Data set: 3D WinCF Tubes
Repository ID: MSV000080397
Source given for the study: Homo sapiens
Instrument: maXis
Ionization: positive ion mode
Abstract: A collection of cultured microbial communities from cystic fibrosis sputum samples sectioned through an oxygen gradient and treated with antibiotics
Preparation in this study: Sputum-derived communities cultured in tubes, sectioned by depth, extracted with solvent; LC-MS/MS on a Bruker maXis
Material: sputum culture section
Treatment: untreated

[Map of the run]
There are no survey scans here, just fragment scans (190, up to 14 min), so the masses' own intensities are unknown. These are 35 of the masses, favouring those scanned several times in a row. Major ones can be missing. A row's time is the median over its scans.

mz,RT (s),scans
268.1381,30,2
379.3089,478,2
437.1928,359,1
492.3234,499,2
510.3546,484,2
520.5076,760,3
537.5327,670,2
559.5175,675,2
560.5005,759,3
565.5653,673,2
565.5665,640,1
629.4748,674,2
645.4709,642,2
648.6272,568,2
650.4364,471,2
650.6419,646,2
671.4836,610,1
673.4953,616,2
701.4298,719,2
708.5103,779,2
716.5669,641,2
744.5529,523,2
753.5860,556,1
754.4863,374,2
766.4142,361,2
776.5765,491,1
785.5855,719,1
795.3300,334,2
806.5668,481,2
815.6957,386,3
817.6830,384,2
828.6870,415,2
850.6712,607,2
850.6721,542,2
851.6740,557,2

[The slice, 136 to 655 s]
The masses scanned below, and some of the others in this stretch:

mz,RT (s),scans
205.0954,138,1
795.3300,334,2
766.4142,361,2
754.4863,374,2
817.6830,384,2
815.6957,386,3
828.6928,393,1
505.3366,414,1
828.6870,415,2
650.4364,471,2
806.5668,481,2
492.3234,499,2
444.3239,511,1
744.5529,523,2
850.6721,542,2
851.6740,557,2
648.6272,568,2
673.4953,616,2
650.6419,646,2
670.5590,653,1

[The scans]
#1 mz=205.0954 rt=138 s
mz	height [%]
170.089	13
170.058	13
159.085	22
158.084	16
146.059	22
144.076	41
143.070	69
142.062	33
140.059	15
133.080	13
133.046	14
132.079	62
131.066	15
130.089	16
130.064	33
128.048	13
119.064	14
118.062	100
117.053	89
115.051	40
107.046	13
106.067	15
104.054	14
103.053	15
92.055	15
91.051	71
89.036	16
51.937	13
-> Mass differences fit H2O + NH3 to 170.058. Small ions: 130.064 C9H8N+.

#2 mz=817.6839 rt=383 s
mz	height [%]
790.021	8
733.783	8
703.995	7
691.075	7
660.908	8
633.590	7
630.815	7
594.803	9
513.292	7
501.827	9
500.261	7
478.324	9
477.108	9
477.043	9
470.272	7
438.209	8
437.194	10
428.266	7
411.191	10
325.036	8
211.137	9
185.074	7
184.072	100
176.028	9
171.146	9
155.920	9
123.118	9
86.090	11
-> A weak lead: PC O-38:2, C46H90NO7P, [M+NH4]+. A better scan would help confirm this.
Annotated peaks: 123.118 = C9H15+; 478.324 = C24H49NO6P+

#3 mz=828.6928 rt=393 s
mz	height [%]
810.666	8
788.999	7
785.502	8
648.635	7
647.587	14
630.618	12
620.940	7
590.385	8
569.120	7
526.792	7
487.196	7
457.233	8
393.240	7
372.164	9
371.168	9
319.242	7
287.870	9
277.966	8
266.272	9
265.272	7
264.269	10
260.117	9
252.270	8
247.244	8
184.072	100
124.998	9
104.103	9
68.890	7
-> Ion formula probably C47H95N3O6P+.
Annotated peaks: 124.998 = C4HN2O3+; 264.269 = C18H34N+; 319.242 = C24H31+

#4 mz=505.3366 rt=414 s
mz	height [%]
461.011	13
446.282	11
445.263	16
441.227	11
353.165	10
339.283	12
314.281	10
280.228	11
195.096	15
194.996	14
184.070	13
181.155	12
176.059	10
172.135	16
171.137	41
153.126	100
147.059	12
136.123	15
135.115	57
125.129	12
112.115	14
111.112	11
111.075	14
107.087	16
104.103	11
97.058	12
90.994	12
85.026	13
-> [M+H]+ of C26H48O9; a weak lead is Rha-C10-C10, CCCCCCCC(CC(=O)O)OC(=O)CC(CCCCCCC)OC1OC(C)C(O)C(O)C1O or something close to it. Some main peaks are unassigned, so the spectrum may be mixed.

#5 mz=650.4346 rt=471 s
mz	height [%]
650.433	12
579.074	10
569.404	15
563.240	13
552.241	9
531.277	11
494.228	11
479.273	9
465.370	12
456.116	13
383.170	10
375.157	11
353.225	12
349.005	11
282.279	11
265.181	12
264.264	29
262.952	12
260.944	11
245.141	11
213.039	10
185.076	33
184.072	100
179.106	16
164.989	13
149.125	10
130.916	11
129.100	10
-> Probably PC 25:1;O, C33H64NO9P, as [M+H]+. A better scan would help confirm this.
Annotated peaks: 179.106 = C11H15O2+; 213.039 = C9H9O6+; 265.181 = C16H25O3+; 282.279 = C18H36NO+; 479.273 = C23H44O8P+ (loss of C10H21NO); 650.433 = precursor

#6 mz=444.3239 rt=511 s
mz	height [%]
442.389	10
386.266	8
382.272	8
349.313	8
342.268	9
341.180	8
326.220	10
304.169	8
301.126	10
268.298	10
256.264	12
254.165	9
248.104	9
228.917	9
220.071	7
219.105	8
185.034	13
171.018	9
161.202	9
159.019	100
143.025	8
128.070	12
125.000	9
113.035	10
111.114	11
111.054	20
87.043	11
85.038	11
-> Small ions: 87.043 C4H7O2+, 85.038 C3H5N2O+.

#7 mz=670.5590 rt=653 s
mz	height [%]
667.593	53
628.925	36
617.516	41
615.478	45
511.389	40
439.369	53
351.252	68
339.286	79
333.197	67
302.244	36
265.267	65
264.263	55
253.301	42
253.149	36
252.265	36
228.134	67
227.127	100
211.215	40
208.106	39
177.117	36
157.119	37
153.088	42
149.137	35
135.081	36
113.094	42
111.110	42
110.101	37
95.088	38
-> Ion formula probably C39H76NO7+. This spectrum alone may not be enough to confirm it. Some main peaks are unassigned, so the spectrum may be mixed.

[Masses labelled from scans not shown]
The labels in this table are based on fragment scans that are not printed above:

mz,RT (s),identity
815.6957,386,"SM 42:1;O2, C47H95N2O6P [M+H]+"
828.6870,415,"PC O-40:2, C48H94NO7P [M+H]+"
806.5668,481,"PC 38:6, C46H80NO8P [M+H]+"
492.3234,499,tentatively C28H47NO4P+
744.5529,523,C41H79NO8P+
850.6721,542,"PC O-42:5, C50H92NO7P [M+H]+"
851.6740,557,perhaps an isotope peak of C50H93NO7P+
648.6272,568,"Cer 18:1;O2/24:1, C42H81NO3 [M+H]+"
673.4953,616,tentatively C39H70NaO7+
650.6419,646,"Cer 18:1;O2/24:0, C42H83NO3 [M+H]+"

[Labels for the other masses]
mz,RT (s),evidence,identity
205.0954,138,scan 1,unknown
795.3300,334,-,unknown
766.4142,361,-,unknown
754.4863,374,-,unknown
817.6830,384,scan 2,"tentatively PC O-38:2, C46H90NO7P [M+NH4]+"
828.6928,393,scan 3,tentatively C47H95N3O6P+
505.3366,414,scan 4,"tentatively Rha-C10-C10 or an isomer, C26H48O9 [M+H]+ (the spectrum may be mixed)"
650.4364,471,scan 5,"likely PC 25:1;O, C33H64NO9P [M+H]+"
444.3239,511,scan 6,unknown
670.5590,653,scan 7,tentatively C39H76NO7+ (the spectrum may be mixed)